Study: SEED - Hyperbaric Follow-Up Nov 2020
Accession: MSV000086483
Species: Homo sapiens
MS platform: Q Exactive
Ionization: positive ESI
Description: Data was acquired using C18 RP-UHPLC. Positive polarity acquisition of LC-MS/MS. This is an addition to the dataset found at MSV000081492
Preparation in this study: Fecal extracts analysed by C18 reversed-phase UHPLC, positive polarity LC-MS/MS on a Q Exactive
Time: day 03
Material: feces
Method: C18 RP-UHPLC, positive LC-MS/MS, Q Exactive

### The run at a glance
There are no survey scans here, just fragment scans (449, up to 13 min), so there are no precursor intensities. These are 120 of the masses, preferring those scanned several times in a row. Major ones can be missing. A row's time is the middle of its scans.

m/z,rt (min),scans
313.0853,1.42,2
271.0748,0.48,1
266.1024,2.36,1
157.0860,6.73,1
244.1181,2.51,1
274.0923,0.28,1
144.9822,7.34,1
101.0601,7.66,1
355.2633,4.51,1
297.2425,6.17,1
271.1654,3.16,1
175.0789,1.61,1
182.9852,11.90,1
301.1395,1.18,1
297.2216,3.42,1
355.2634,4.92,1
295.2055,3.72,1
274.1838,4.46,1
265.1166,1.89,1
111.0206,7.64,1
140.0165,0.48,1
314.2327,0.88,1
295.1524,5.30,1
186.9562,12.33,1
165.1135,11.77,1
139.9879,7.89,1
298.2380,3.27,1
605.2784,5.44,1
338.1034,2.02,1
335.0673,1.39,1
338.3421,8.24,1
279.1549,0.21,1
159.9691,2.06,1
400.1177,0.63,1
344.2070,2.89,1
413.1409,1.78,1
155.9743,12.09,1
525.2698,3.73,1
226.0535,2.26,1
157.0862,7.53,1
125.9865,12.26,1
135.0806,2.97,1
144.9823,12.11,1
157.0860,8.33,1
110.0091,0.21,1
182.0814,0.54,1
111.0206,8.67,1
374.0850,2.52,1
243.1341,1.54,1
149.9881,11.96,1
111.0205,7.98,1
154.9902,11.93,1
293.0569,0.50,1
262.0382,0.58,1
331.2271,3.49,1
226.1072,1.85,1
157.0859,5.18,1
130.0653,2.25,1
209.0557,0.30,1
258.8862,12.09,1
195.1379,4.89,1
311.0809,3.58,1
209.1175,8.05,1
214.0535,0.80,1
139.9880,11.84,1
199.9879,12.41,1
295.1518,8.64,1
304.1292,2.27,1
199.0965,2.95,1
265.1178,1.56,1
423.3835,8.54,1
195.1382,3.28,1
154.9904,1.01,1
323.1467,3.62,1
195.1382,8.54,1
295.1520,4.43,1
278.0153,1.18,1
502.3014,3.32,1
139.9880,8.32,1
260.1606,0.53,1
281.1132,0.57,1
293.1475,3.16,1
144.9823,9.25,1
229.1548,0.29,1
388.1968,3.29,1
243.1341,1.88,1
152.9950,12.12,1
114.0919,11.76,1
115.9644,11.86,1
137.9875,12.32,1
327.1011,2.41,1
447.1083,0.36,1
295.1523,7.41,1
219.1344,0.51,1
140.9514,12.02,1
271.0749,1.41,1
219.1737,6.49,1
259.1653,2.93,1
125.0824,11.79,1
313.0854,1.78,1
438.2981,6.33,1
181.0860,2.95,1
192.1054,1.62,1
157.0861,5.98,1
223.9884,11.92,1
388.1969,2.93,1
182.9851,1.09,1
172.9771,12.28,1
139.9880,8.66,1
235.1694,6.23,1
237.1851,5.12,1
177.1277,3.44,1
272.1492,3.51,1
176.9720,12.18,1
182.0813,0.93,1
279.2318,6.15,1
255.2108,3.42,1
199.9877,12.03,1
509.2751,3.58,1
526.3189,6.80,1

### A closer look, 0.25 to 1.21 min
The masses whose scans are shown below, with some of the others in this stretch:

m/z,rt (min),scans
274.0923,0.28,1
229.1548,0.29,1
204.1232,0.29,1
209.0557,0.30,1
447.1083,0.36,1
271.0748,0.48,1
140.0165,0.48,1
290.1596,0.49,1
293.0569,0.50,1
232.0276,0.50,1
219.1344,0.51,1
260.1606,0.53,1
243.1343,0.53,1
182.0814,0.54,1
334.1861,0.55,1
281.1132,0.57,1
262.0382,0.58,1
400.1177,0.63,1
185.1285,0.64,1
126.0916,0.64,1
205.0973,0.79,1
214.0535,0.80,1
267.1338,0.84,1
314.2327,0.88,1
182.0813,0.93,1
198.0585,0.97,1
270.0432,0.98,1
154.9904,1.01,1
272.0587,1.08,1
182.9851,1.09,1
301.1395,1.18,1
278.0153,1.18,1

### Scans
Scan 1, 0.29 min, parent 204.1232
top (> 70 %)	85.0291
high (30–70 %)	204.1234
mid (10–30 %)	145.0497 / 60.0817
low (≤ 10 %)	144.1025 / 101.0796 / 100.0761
The ion is C9H18NO4+. (p = 1.00). Class: Carboxylic acids and derivatives.
Assigned peaks: 60.0817 C3H10N+ (loss of C6H8O4); 85.0291 C4H5O2+ (loss of C5H13NO2); 145.0497 C6H9O4+ (loss of C3H9N); 204.1234 C9H18NO4+ precursor

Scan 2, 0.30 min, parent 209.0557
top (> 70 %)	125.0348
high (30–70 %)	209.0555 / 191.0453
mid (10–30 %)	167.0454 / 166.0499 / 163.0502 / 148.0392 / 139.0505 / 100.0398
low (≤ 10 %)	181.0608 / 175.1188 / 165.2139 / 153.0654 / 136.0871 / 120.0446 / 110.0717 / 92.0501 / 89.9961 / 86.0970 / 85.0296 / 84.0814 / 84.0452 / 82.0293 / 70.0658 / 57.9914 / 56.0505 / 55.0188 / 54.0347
The ion is C9H9N2O4+. (p = 0.99).
Assigned peaks: 82.0293 C4H4NO+ (loss of C5H5NO3); 100.0398 C4H6NO2+ (loss of C5H3NO2); 120.0446 C7H6NO+ (loss of C2H3NO3); 125.0348 C5H5N2O2+ (loss of C4H4O2); 139.0505 C6H7N2O2+ (loss of C3H2O2); 148.0392 C8H6NO2+ (loss of CH3NO2); 163.0502 C8H7N2O2+ (loss of CH2O2); 166.0499 C8H8NO3+ (loss of HNCO); 167.0454 C7H7N2O3+ (loss of C2H2O); 191.0453 C9H7N2O3+ (loss of H2O); 209.0555 C9H9N2O4+ precursor

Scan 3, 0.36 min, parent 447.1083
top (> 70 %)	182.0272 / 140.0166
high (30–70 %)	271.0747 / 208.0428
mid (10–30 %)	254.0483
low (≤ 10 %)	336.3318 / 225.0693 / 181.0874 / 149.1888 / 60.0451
Ion C17H23N2O10S+, likely [M+H]+ of C17H22N2O10S; structure open. (p = 0.95). Class: Carboxylic acids and derivatives.
Assigned peaks: 140.0166 C6H6NOS+; 182.0272 C8H8NO2S+; 208.0428 C10H10NO2S+; 225.0693 C10H13N2O2S+; 254.0483 C11H12NO4S+ (loss of C6H11NO6); 271.0747 C11H15N2O4S+ (loss of C6H8O6)
Candidates for C17H22N2O10S [M+H]+, with the chance of each: CC(=O)Nc1ccc(OC2OC(C(=O)O)C(O)C(O)C2O)c(SCC(N)C(=O)O)c1 (in silico) (0.09); CC(=O)Nc1ccc(O)c(SCC(N)C(=O)OC2OC(C(=O)O)C(O)C(O)C2O)c1 (in silico) (0.03); not listed (0.88)

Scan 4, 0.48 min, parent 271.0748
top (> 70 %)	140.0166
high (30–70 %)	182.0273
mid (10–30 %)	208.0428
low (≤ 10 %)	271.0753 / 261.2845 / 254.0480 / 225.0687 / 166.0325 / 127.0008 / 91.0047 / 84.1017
Likely 3-(Cystein-S-yl)paracetamol, CC(=O)Nc1ccc(O)c(SCC(N)C(=O)O)c1 (C11H14N2O4S, [M+H]+). (p = 0.74). Class: Carboxylic acids and derivatives.
Assigned peaks: 140.0166 C6H6NOS+ (loss of C5H9NO3); 166.0325 C8H8NOS+ (loss of C3H7NO3); 182.0273 C8H8NO2S+ (loss of C3H7NO2); 208.0428 C10H10NO2S+ (loss of CH5NO2); 271.0753 C11H15N2O4S+ precursor
Candidates for C11H14N2O4S [M+H]+, with the chance of each: 3-(Cystein-S-yl)paracetamol, CC(=O)Nc1ccc(O)c(SCC(N)C(=O)O)c1 (0.74); CC(=O)Nc1ccc(O)cc1SCC(N)C(=O)O (0.04); not listed (0.22)

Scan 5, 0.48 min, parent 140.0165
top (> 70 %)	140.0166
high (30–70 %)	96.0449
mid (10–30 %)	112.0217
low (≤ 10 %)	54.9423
Ion C6H6NOS+, likely [M+H]+ of C6H5NOS; structure open. (p = 0.94).
Assigned peaks: 96.0449 C5H6NO+ (loss of CS); 112.0217 C5H6NS+ (loss of CO); 140.0166 C6H6NOS+ precursor
Candidates for C6H5NOS [M+H]+, with the chance of each: 9-oxa-2-thia-3-azabicyclo[4.3.0]nona-1(6),3,4-triene, C1=CC2=C(OCC2)SN=1 (0.04); pyridine-3-carbothioic S-acid, O=C(S)c1cccnc1 (0.03); 3-sulfanylpyridine-2-carbaldehyde, O=Cc1ncccc1S (0.03); not listed (0.90)

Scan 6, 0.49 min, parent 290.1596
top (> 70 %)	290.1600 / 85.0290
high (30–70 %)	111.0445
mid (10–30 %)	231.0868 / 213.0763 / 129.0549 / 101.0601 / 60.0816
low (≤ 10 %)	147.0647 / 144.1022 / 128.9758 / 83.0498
CAR 6:1;O2, C13H23NO6, [M+H]+ (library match). Only the carbons, unsaturation and extra oxygens of the chain are known. Class: acylcarnitine.
Assigned peaks: 60.0816 C3H10N+; 83.0498 C5H7O+; 85.0290 C4H5O2+; 101.0601 C5H9O2+ (loss of C8H15NO4); 111.0445 C6H7O2+ (loss of C7H17NO4); 129.0549 C6H9O3+ (loss of C7H15NO3); 144.1022 C7H14NO2+ (loss of C6H10O4); 213.0763 C10H13O5+; 231.0868 C10H15O6+ (loss of C3H9N); 290.1600 C13H24NO6+ precursor

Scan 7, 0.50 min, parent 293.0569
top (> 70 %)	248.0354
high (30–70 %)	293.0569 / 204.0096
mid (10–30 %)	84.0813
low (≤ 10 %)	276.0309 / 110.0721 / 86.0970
Elutes with scan 4, and the two masses fit one molecule, C11H14N2O4S, as [M+H]+ there and [M+Na]+ here. Likely 3-(Cystein-S-yl)paracetamol, CC(=O)Nc1ccc(O)c(SCC(N)C(=O)O)c1 (C11H14N2O4S, [M+Na]+). (p = 0.74).
Assigned peaks: 84.0813 C5H10N+; 204.0096 C8H7NNaO2S+ (loss of C3H7NO2); 248.0354 C10H11NNaO3S+ (loss of CH3NO); 293.0569 C11H14N2NaO4S+ precursor
Candidates for C11H14N2O4S [M+Na]+, with the chance of each: 3-(Cystein-S-yl)paracetamol, CC(=O)Nc1ccc(O)c(SCC(N)C(=O)O)c1 (0.74); not listed (0.26)

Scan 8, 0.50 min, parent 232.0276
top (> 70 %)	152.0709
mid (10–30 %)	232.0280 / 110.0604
[M+H]+ of C8H9NO5S: Paracetamol sulfate, CC(=O)Nc1ccc(OS(=O)(=O)O)cc1. (p = 0.91). Class: Organic sulfuric acids and derivatives.
Assigned peaks: 110.0604 C6H8NO+ (loss of C2H2O4S); 152.0709 C8H10NO2+ (loss of SO3); 232.0280 C8H10NO5S+ precursor
Candidates for C8H9NO5S [M+H]+, with the chance of each: Paracetamol sulfate, CC(=O)Nc1ccc(OS(=O)(=O)O)cc1 (0.91); not listed (0.09)

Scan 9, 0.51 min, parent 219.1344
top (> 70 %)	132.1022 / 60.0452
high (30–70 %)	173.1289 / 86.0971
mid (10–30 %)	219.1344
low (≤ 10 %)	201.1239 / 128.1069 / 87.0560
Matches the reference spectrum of Serylleucine. Formula C9H18N2O4, ion [M+H]+, structure C(CC(C)C)(NC(=O)C(N)CO)C(=O)O. A positional isomer or stereoisomer could give the same spectrum.
Assigned peaks: 60.0452 C2H6NO+ (loss of C7H13NO3); 86.0971 C5H12N+ (loss of C4H7NO4); 87.0560 C3H7N2O+ (loss of C6H12O3); 128.1069 C7H14NO+ (loss of C2H5NO3); 132.1022 C6H14NO2+ (loss of C3H5NO2); 173.1289 C8H17N2O2+ (loss of CH2O2); 201.1239 C9H17N2O3+ (loss of H2O); 219.1344 C9H19N2O4+ precursor

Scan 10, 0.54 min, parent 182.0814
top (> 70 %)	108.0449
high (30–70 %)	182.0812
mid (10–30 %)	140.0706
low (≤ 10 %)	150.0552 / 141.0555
Tentatively N-(4-hydroxy-3-methoxyphenyl)acetamide, COc1cc(NC(C)=O)ccc1O (C9H11NO3, [M+H]+). (p = 0.53).
Assigned peaks: 108.0449 C6H6NO+ (loss of C3H6O2); 140.0706 C7H10NO2+ (loss of C2H2O); 182.0812 C9H12NO3+ precursor
Candidates for C9H11NO3 [M+H]+, with the chance of each: N-(4-hydroxy-3-methoxyphenyl)acetamide, COc1cc(NC(C)=O)ccc1O (0.53); N-(3-hydroxy-4-methoxyphenyl)acetamide, COc1ccc(NC(C)=O)cc1O (0.09); not listed (0.38)

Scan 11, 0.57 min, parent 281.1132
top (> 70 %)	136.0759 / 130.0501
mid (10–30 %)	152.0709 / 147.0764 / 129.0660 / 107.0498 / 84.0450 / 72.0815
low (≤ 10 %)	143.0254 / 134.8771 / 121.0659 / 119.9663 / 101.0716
Best ion formula, uncertain: C13H17N2O5+. Another ion of the same compound would help confirm this. (p = 0.61).
Assigned peaks: 72.0815 C4H10N+; 84.0450 C4H6NO+ (loss of C9H11NO4); 101.0716 C4H9N2O+ (loss of C9H8O4); 107.0498 C7H7O+ (loss of C6H10N2O4); 121.0659 C8H9O+ (loss of C5H8N2O4); 129.0660 C5H9N2O2+ (loss of C8H8O3); 130.0501 C5H8NO3+ (loss of C8H9NO2); 136.0759 C8H10NO+ (loss of C5H7NO4); 147.0764 C5H11N2O3+ (loss of C8H6O2); 152.0709 C8H10NO2+ (loss of C5H7NO3)

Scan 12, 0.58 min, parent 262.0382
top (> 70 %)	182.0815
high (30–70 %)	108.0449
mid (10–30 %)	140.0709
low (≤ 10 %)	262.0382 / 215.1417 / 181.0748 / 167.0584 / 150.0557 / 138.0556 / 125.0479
Ion C9H12NO6S+, likely [M+H]+ of C9H11NO6S; structure open. (p = 1.00). Class: Organic sulfuric acids and derivatives.
Assigned peaks: 108.0449 C6H6NO+ (loss of C3H6O5S); 140.0709 C7H10NO2+ (loss of C2H2O4S); 182.0815 C9H12NO3+ (loss of SO3); 262.0382 C9H12NO6S+ precursor
Candidates for C9H11NO6S [M+H]+, with the chance of each: (4-acetamido-2-methoxyphenyl) hydrogen sulfate, COc1cc(NC(C)=O)ccc1OS(=O)(=O)O (0.44); COc1ccc(NC(C)=O)cc1OS(=O)(=O)O (in silico) (0.08); not listed (0.48)

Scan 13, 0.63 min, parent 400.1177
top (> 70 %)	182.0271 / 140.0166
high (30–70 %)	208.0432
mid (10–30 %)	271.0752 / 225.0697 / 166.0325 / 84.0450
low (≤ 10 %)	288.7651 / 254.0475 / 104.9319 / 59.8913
Likely CC(=O)Nc1ccc(O)c(SCC(NC(=O)CCC(N)C(=O)O)C(=O)O)c1 (C16H21N3O7S, [M+H]+). (p = 0.76). Class: Carboxylic acids and derivatives.
Assigned peaks: 84.0450 C4H6NO+; 140.0166 C6H6NOS+; 166.0325 C8H8NOS+; 182.0271 C8H8NO2S+; 208.0432 C10H10NO2S+ (loss of C6H12N2O5); 225.0697 C10H13N2O2S+ (loss of C6H9NO5); 271.0752 C11H15N2O4S+ (loss of C5H7NO3)
Candidates for C16H21N3O7S [M+H]+, with the chance of each: CC(=O)Nc1ccc(O)c(SCC(NC(=O)CCC(N)C(=O)O)C(=O)O)c1 (0.76); not listed (0.24)

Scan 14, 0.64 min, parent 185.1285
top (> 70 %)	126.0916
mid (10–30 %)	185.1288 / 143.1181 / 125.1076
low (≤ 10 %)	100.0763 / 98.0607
Likely N-[3-(2-oxopyrrolidin-1-yl)propyl]acetamide, CC(=O)NCCCN1CCCC1=O (C9H16N2O2, [M+H]+). (p = 0.77). Class: Pyrrolidines.
Assigned peaks: 98.0607 C5H8NO+ (loss of C4H9NO); 100.0763 C5H10NO+ (loss of C4H7NO); 125.1076 C7H13N2+ (loss of C2H4O2); 126.0916 C7H12NO+ (loss of C2H5NO); 143.1181 C7H15N2O+ (loss of C2H2O); 185.1288 C9H17N2O2+ precursor
Candidates for C9H16N2O2 [M+H]+, with the chance of each: N-[3-(2-oxopyrrolidin-1-yl)propyl]acetamide, CC(=O)NCCCN1CCCC1=O (0.77); not listed (0.23)

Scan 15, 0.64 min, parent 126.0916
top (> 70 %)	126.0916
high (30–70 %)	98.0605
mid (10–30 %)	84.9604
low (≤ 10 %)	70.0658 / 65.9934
The ion is C7H12NO+. May be an in-source fragment. (p = 0.98).
Assigned peaks: 70.0658 C4H8N+ (loss of C3H4O); 98.0605 C5H8NO+ (loss of C2H4); 126.0916 C7H12NO+ precursor

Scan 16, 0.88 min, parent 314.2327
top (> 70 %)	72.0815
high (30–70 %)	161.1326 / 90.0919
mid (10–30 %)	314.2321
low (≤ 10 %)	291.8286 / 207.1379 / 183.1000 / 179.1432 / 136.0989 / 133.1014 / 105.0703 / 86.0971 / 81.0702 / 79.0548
The ion is C17H32NO4+. (p = 1.00).
Assigned peaks: 72.0815 C4H10N+; 81.0702 C6H9+; 86.0971 C5H12N+; 90.0919 C4H12NO+; 133.1014 C10H13+; 161.1326 C12H17+; 179.1432 C12H19O+ (loss of C5H13NO3); 314.2321 C17H32NO4+ precursor

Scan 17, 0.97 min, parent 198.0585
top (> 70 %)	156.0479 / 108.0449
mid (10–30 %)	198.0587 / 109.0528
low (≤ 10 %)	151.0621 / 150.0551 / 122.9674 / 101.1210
The ion is C9H12NO2S+. (p = 1.00).
Assigned peaks: 108.0449 C6H6NO+ (loss of C3H6OS); 109.0528 C6H7NO+•; 156.0479 C7H10NOS+ (loss of C2H2O); 198.0587 C9H12NO2S+ precursor

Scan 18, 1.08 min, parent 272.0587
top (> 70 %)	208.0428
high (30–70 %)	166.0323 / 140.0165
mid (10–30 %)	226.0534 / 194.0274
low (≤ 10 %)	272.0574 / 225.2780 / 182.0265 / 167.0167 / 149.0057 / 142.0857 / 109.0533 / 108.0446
Ion C11H14NO5S+, likely [M+H]+ of C11H13NO5S; structure open. (p = 0.99).
Assigned peaks: 108.0446 C6H6NO+ (loss of C5H8O4S); 140.0165 C6H6NOS+ (loss of C5H8O4); 149.0057 C8H5OS+ (loss of C3H9NO4); 166.0323 C8H8NOS+ (loss of C3H6O4); 167.0167 C8H7O2S+ (loss of C3H7NO3); 182.0265 C8H8NO2S+ (loss of C3H6O3); 194.0274 C9H8NO2S+ (loss of C2H6O3); 208.0428 C10H10NO2S+ (loss of CH2O2 + H2O); 226.0534 C10H12NO3S+ (loss of CH2O2); 272.0574 C11H14NO5S+ precursor
Candidates for C11H13NO5S [M+H]+, with the chance of each: CC(=O)Nc1ccc(O)c(SCC(O)C(=O)O)c1 (in silico) (0.22); not listed (0.78)

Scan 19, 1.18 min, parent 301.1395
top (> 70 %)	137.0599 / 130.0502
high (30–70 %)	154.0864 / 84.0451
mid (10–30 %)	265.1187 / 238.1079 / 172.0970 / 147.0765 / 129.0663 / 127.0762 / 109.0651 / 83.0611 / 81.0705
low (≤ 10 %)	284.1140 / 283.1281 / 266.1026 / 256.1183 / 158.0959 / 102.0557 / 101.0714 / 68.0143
Ion C13H21N2O6+, likely [M+H]+ of C13H20N2O6; structure open. (p = 0.91). Class: Carboxylic acids and derivatives.
Assigned peaks: 81.0705 C6H9+; 83.0611 C4H7N2+; 84.0451 C4H6NO+; 101.0714 C4H9N2O+; 102.0557 C4H8NO2+ (loss of C9H13NO4); 109.0651 C7H9O+ (loss of C6H12N2O5); 127.0762 C7H11O2+ (loss of C6H10N2O4); 129.0663 C5H9N2O2+ (loss of C8H12O4); 130.0502 C5H8NO3+ (loss of C8H13NO3); 137.0599 C8H9O2+ (loss of C5H12N2O4); 147.0765 C5H11N2O3+ (loss of C8H10O3); 154.0864 C8H12NO2+ (loss of C5H9NO4); 158.0959 C11H12N+; 172.0970 C8H14NO3+ (loss of C5H7NO3); 238.1079 C12H16NO4+ (loss of CH5NO2); 256.1183 C12H18NO5+ (loss of CH3NO); 265.1187 C13H17N2O4+ (loss of 2 H2O); 266.1026 C13H16NO5+ (loss of H2O + NH3); 284.1140 C13H18NO6+ (loss of NH3)

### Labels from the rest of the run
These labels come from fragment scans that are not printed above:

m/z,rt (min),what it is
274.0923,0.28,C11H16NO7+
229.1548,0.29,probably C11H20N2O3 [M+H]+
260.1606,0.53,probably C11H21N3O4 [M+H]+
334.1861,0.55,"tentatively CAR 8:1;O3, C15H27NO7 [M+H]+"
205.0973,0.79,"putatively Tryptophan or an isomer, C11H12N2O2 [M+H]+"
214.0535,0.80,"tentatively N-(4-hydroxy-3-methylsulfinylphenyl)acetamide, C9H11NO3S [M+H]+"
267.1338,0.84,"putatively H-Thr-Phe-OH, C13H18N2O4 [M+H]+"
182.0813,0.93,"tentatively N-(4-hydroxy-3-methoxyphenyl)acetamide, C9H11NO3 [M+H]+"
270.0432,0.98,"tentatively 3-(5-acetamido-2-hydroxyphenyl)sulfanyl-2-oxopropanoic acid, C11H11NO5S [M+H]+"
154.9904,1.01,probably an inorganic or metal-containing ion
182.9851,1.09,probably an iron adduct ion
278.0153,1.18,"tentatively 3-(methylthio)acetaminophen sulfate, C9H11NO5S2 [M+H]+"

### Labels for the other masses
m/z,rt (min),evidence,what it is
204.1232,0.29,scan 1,C9H18NO4+
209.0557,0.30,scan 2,C9H9N2O4+
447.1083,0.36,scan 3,probably C17H22N2O10S [M+H]+
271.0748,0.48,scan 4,"likely 3-(Cystein-S-yl)paracetamol, C11H14N2O4S [M+H]+"
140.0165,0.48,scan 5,probably C6H5NOS [M+H]+
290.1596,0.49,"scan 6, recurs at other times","putatively CAR 6:1;O2, C13H23NO6 [M+H]+ (perhaps background, or a peak's tail)"
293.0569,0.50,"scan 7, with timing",probably [M+Na]+ of the molecule that gives 271.0748 (likely 3-(Cystein-S-yl)paracetamol)
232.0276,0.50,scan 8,"Paracetamol sulfate, C8H9NO5S [M+H]+"
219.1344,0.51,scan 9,"putatively Serylleucine or an isomer, C9H18N2O4 [M+H]+"
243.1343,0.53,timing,probably [M+H-NH3]+ of the molecule that gives 260.1606 (C11H21N3O4)
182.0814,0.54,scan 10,"tentatively N-(4-hydroxy-3-methoxyphenyl)acetamide, C9H11NO3 [M+H]+"
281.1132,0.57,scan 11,tentatively C13H17N2O5+
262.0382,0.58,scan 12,probably C9H11NO6S [M+H]+
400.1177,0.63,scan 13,"likely CC(=O)Nc1ccc(O)c(SCC(NC(=O)CCC(N)C(=O)O)C(=O)O)c1, C16H21N3O7S [M+H]+"
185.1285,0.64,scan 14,"likely N-[3-(2-oxopyrrolidin-1-yl)propyl]acetamide, C9H16N2O2 [M+H]+"
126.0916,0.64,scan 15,C7H12NO+
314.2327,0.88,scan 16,C17H32NO4+
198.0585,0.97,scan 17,C9H12NO2S+
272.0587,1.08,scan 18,probably C11H13NO5S [M+H]+
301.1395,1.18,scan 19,probably C13H20N2O6 [M+H]+

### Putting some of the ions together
- At 0.48 min, 2 masses probably come from one molecule, likely 3-(Cystein-S-yl)paracetamol (C11H14N2O4S): 271.0748 [M+H]+ and 293.0569 [M+Na]+.
- At 0.53 min, 2 masses probably come from one molecule, C11H21N3O4: 260.1606 [M+H]+ and 243.1343 [M+H-NH3]+.